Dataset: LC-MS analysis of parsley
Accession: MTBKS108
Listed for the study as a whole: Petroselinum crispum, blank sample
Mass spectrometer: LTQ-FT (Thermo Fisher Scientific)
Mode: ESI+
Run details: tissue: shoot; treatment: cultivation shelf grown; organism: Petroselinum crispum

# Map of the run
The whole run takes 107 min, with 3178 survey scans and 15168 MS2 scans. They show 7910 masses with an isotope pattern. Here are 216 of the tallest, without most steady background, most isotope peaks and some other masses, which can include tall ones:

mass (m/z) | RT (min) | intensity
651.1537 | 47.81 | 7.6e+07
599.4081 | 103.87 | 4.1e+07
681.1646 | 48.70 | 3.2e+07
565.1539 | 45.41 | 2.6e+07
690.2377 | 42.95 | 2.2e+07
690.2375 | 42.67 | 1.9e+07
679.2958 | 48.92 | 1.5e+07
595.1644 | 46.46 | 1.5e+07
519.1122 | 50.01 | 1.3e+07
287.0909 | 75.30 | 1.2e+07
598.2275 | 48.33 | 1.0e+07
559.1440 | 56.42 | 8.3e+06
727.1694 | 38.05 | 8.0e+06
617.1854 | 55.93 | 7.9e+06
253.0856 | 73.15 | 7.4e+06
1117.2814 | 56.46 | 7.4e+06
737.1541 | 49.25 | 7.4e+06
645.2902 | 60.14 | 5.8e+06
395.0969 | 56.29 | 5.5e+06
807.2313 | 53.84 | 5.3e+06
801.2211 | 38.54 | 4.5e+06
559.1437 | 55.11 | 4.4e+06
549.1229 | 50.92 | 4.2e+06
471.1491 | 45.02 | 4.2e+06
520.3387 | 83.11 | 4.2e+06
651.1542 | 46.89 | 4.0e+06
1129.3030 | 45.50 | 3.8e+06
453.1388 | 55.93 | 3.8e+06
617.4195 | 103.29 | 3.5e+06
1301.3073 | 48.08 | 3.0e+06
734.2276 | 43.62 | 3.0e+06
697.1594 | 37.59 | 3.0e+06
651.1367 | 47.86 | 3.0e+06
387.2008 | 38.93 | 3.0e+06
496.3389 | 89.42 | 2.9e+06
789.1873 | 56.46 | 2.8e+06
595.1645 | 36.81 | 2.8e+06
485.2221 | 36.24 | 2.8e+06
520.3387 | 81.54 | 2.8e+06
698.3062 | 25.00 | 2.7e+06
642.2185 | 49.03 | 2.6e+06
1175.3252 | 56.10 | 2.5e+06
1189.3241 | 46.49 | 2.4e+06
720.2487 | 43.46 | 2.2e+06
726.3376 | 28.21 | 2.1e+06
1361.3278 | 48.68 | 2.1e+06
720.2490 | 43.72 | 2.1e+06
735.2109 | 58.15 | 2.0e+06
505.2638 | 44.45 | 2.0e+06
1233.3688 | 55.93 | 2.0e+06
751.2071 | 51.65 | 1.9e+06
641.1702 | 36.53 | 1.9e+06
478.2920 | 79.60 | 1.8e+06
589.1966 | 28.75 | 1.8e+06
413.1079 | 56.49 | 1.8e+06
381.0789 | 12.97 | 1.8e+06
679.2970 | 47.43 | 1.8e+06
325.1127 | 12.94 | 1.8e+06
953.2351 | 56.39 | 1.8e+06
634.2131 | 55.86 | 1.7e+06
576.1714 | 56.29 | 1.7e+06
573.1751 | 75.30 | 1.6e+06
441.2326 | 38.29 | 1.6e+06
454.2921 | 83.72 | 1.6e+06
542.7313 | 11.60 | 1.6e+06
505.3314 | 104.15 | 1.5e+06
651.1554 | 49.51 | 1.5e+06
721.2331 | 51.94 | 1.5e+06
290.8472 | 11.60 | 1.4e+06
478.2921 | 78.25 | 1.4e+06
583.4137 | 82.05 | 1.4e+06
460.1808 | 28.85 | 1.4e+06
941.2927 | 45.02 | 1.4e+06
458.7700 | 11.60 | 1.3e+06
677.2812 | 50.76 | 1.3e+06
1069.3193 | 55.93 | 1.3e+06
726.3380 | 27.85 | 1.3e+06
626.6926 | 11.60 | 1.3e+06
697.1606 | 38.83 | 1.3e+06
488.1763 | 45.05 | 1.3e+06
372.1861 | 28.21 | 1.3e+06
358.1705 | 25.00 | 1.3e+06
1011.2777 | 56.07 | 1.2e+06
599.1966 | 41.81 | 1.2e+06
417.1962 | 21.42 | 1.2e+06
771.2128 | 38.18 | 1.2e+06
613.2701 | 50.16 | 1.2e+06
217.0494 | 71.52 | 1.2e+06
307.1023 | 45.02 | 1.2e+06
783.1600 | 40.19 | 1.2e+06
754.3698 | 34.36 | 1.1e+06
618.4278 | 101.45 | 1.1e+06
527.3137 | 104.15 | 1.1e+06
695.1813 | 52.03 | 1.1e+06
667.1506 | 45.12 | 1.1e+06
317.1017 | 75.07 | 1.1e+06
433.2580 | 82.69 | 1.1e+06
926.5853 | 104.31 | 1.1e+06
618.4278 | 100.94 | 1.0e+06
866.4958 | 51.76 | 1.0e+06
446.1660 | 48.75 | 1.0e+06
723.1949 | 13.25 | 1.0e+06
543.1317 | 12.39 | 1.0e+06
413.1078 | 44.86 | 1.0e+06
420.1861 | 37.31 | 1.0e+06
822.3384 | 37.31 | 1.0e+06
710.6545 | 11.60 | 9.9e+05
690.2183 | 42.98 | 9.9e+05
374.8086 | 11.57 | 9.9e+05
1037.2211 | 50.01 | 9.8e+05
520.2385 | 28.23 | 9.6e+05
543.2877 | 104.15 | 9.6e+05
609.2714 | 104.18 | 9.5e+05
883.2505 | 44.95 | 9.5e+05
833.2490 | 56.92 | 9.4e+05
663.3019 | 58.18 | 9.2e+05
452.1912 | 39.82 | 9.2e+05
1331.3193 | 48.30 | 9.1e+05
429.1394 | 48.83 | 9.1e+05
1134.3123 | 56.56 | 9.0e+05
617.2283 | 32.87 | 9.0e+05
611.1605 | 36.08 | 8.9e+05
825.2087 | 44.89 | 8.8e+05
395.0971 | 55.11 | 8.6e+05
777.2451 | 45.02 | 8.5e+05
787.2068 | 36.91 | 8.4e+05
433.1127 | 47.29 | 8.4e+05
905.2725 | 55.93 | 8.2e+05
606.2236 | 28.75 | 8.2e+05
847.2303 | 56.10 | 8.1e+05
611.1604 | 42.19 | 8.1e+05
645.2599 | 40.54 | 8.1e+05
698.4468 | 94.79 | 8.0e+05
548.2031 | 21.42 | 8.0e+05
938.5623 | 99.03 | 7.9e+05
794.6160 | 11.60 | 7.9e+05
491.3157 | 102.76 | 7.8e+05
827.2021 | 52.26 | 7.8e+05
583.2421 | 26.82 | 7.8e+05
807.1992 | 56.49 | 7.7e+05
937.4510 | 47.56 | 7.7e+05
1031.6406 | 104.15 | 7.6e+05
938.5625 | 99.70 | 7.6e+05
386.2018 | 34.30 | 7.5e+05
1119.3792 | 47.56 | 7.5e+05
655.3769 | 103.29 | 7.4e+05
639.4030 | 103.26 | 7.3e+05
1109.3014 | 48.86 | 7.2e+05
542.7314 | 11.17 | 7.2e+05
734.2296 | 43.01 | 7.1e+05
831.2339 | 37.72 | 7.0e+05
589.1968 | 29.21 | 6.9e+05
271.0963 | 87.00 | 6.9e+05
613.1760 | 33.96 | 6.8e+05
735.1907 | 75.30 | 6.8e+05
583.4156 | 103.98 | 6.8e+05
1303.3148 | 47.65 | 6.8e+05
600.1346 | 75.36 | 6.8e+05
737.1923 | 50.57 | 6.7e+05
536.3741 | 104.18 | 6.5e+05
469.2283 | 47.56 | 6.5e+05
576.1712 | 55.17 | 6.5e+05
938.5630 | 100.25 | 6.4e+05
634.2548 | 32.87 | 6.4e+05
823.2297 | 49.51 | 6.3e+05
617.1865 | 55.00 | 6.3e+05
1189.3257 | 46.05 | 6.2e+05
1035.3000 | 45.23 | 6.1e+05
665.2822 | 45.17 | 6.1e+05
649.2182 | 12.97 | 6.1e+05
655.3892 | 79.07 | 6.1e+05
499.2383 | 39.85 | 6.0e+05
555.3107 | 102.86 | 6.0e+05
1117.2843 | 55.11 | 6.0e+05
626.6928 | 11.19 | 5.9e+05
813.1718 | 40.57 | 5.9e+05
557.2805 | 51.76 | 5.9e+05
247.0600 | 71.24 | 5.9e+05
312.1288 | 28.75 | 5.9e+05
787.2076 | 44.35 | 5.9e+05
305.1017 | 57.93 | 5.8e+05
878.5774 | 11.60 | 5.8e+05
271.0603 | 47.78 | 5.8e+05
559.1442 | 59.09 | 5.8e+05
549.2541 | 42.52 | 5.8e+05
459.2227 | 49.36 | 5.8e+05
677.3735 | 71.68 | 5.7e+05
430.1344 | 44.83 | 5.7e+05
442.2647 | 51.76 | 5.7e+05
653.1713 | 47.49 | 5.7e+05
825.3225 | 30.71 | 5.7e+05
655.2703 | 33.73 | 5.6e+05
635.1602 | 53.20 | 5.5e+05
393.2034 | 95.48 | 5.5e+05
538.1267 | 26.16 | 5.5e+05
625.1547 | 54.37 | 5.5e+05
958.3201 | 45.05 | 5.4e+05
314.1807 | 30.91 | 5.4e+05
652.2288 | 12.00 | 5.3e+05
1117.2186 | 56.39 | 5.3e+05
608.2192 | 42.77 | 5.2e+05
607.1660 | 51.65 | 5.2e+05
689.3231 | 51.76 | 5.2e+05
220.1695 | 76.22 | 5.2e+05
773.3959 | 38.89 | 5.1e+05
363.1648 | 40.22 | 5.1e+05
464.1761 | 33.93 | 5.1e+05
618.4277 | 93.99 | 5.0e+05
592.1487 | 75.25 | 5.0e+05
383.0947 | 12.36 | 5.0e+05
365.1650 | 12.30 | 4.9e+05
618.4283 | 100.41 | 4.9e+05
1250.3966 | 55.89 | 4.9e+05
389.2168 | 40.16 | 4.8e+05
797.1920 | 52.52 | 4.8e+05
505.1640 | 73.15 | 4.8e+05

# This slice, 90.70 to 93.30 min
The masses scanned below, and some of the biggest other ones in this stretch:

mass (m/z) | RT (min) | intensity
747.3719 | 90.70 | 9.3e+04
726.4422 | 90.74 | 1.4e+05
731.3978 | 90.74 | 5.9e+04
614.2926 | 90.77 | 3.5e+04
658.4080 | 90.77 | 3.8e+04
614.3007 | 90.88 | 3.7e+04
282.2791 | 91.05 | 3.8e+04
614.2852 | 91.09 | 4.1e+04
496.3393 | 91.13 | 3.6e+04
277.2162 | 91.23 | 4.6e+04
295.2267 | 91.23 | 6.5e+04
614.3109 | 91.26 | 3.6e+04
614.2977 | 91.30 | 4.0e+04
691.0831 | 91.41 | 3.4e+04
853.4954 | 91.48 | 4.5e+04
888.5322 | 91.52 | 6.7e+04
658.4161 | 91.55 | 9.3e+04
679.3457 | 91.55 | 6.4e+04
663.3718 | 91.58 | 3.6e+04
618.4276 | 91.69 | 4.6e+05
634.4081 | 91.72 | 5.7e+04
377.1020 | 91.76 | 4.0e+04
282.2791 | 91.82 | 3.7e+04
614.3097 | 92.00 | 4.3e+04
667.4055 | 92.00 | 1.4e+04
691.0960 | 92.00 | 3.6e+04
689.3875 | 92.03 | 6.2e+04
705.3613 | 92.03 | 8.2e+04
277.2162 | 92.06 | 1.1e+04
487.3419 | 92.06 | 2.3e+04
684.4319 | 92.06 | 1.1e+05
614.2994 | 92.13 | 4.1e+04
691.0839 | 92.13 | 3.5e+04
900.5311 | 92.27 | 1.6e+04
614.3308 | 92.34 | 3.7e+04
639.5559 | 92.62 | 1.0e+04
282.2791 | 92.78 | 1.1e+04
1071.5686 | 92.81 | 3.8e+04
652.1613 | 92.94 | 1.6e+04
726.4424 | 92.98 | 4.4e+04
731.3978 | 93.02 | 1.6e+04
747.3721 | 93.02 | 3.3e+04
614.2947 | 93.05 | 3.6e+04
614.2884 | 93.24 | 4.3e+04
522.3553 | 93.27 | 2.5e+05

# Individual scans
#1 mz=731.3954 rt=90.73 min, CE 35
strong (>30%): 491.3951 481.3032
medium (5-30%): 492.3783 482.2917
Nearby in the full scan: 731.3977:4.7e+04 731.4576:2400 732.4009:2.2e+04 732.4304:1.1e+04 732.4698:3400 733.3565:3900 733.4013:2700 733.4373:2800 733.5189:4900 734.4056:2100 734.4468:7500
Best ion formula, uncertain: C38H60NaO12+. A better scan would help confirm this.
Peak formulas, by exact mass: 491.3951: C27H55O7+

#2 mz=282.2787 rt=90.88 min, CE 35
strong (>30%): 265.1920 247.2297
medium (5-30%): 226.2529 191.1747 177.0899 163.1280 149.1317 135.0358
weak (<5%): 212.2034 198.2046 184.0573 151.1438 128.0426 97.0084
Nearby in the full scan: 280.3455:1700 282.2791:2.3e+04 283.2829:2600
Best ion formula, uncertain: C18H36NO+. A better scan would help confirm this. Much of the strong signal is not assigned to this ion.

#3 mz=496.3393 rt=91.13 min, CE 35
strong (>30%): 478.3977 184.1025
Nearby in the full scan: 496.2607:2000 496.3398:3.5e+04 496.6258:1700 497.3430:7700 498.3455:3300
Best ion formula, uncertain: C24H51NO7P+. A better scan would help confirm this. Much of the strong signal is not assigned to this ion.

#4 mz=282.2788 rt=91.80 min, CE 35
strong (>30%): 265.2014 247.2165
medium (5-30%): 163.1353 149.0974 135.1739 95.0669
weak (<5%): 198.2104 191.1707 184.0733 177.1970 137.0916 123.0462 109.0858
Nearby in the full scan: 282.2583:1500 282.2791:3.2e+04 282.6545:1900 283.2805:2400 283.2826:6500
Best ion formula, uncertain: C18H36NO+. Much of the strong signal is not assigned to this ion.

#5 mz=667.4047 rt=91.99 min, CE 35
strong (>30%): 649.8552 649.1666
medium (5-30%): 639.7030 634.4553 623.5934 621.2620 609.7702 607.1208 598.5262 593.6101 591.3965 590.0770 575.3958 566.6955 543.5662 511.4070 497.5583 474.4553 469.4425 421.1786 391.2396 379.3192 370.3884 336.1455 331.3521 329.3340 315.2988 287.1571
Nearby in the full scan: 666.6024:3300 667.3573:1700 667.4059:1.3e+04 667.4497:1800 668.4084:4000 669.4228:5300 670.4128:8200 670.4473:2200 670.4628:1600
Best ion formula, uncertain: C36H59O11+. Another ion of the same compound would help confirm this. Much of the strong signal is not assigned to this ion.

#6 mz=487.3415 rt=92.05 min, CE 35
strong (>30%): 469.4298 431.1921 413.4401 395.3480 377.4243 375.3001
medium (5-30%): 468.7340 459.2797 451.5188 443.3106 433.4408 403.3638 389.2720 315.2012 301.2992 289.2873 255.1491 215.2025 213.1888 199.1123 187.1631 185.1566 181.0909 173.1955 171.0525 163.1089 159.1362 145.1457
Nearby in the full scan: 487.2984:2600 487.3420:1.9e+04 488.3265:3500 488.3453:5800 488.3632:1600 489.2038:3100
Best ion formula, uncertain: C30H47O5+. Much of the strong signal is not assigned to this ion.

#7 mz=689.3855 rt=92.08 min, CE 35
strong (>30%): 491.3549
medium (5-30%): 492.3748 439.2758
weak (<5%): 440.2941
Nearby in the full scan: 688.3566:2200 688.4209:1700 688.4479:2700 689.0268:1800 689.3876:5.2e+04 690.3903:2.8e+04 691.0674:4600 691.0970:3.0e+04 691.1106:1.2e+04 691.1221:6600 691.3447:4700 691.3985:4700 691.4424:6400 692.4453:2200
Comes out with scan 5, and together they fit one molecule, C36H58O11, as [M+H]+ there and [M+Na]+ here. The ion is then C36H58NaO11+.

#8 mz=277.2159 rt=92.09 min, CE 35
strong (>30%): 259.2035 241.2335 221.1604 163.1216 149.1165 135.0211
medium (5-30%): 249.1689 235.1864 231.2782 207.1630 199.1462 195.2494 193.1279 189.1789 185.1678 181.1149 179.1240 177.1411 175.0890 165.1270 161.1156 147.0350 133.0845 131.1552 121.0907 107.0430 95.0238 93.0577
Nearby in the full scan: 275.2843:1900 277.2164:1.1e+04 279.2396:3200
Unknown.

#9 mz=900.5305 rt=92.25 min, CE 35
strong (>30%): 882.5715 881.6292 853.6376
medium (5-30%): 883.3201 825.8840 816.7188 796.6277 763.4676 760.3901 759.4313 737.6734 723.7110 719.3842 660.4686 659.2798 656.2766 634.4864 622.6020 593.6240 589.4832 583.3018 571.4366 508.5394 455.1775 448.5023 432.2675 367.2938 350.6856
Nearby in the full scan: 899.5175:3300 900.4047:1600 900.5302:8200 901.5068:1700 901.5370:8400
Best ion formula, uncertain: C46H78NO16+. Much of the strong signal is not assigned to this ion.

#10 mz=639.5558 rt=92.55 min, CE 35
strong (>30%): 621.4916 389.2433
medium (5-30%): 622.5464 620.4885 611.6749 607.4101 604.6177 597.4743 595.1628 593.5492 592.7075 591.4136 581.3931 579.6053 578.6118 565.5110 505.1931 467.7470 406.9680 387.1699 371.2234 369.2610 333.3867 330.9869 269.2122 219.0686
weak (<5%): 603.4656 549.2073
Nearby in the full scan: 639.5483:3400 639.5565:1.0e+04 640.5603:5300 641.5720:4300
Best ion formula, uncertain: C39H75O6+. A better scan would help confirm this. Much of the strong signal is not assigned to this ion.

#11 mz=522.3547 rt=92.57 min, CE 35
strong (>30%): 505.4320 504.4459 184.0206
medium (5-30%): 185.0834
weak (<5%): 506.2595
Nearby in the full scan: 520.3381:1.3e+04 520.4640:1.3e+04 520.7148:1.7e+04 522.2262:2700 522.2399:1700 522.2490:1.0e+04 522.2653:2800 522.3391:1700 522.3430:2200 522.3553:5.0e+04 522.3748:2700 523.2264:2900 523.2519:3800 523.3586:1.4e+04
Best ion formula, uncertain: C26H53NO7P+. A better scan would help confirm this. Much of the strong signal is not assigned to this ion.

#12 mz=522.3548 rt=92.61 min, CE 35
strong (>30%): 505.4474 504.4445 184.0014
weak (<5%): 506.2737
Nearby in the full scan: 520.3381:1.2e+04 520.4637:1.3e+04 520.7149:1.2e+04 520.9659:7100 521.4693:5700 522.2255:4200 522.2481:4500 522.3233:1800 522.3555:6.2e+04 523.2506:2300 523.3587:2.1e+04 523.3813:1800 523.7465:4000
Best ion formula, uncertain: C26H53NO7P+. A better scan would help confirm this. Much of the strong signal is not assigned to this ion.

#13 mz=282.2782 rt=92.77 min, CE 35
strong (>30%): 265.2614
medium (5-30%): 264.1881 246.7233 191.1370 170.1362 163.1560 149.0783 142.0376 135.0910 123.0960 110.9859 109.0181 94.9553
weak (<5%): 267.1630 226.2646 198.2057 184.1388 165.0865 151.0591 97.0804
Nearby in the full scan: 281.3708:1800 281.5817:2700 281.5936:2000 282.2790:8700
Best ion formula, uncertain: C18H36NO+. A better scan would help confirm this. Much of the strong signal is not assigned to this ion.

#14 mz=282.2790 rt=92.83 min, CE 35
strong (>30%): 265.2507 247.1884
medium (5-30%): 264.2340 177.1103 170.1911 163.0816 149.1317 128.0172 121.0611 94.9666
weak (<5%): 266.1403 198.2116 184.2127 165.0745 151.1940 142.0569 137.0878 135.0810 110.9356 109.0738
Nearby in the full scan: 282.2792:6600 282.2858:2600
Best ion formula, uncertain: C18H36NO+. Much of the strong signal is not assigned to this ion.

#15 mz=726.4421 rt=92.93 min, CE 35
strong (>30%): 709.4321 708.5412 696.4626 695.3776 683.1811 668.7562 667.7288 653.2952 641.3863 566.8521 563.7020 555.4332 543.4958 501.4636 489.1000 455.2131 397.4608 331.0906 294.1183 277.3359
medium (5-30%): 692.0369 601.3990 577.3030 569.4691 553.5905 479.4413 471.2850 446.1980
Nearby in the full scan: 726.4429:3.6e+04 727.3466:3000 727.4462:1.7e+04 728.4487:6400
Best ion formula, uncertain: C38H64NO12+. Much of the strong signal is not assigned to this ion.

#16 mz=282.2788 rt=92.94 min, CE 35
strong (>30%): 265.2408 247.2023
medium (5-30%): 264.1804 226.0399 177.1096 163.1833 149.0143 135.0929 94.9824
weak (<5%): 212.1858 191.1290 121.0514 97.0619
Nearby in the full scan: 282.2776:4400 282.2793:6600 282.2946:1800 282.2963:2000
Best ion formula, uncertain: C18H36NO+. The spectrum may be mixed.

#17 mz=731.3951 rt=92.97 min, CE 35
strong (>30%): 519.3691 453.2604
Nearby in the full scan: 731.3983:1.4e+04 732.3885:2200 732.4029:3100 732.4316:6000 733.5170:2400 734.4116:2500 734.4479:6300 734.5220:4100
Comes out with scan 15, and the two masses fit one molecule, C38H60O12, as [M+NH4]+ there and [M+Na]+ here. From this scan alone: Formula candidates: C42H60NaO7S+, score 0.52; C38H60NaO12+, score 0.17. The first would be C42H60O7S as [M+Na]+.

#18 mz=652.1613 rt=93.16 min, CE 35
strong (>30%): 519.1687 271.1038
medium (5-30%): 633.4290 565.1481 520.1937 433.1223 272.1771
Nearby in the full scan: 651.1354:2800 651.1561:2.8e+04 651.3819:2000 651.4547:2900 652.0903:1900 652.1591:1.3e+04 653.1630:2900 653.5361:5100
Formula candidates: C23H36NNaO17P+, score 0.34.

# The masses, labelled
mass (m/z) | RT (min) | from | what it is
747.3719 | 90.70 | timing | probably [M+K]+ of the molecule that gives 731.3978 (tentatively C38H60O12)
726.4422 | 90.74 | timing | probably [M+NH4]+ of the molecule that gives 731.3978 (tentatively C38H60O12)
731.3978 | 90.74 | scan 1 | tentatively C38H60NaO12+, which with 726.4422 and 747.3719 fits [M+Na]+ of C38H60O12
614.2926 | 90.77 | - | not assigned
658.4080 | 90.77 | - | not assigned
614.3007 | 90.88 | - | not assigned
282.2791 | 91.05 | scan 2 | tentatively C18H36NO+ (the spectrum may be mixed)
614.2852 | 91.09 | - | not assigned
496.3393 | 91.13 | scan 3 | tentatively C24H51NO7P+ (the spectrum may be mixed)
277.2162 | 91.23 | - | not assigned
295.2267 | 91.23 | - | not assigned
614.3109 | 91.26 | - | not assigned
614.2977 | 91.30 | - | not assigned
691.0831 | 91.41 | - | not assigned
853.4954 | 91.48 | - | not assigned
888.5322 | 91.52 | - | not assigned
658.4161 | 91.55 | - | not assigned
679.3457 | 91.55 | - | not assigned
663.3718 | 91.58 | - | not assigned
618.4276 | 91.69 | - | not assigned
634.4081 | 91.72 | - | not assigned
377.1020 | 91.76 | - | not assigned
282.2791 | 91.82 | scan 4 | tentatively C18H36NO+ (the spectrum may be mixed)
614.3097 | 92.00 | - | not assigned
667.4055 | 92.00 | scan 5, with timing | probably [M+H]+ of the molecule that gives 689.3875 (tentatively C36H58O11)
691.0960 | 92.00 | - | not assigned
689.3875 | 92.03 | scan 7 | tentatively C36H58NaO11+, which with 667.4055, 684.4319 and 705.3613 fits [M+Na]+ of C36H58O11
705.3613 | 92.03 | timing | probably [M+K]+ of the molecule that gives 689.3875 (tentatively C36H58O11)
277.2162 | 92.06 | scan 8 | not assigned
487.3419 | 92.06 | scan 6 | tentatively C30H47O5+ (the spectrum may be mixed)
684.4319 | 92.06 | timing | probably [M+NH4]+ of the molecule that gives 689.3875 (tentatively C36H58O11)
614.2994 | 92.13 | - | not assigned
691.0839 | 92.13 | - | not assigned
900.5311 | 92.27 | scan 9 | tentatively C46H78NO16+ (the spectrum may be mixed)
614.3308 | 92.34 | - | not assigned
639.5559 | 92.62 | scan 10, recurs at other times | tentatively C39H75O6+ (the spectrum may be mixed) (perhaps background, or a peak's tail)
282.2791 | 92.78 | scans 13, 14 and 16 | tentatively C18H36NO+ (the spectrum may be mixed)
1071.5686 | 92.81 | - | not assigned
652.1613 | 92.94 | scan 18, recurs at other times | not assigned (perhaps background, or a peak's tail)
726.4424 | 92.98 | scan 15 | tentatively C38H64NO12+ (the spectrum may be mixed), which with 731.3978 and 747.3721 fits [M+NH4]+ of C38H60O12
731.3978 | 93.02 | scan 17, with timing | probably [M+Na]+ of the molecule that gives 726.4424 (tentatively C38H60O12)
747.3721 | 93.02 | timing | probably [M+K]+ of the molecule that gives 726.4424 (tentatively C38H60O12)
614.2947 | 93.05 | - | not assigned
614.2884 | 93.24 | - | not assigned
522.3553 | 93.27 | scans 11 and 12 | tentatively C26H53NO7P+ (the spectrum may be mixed)

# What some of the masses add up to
- At 90.74 min, 3 masses probably come from one molecule, C38H60O12: 731.3978 [M+Na]+, 726.4422 [M+NH4]+ and 747.3719 [M+K]+.
- At 92.03 min, 4 masses probably come from one molecule, C36H58O11: 689.3875 [M+Na]+, 667.4055 [M+H]+, 684.4319 [M+NH4]+ and 705.3613 [M+K]+.
- At 92.98 min, 3 masses probably come from one molecule, C38H60O12: 726.4424 [M+NH4]+, 731.3978 [M+Na]+ and 747.3721 [M+K]+.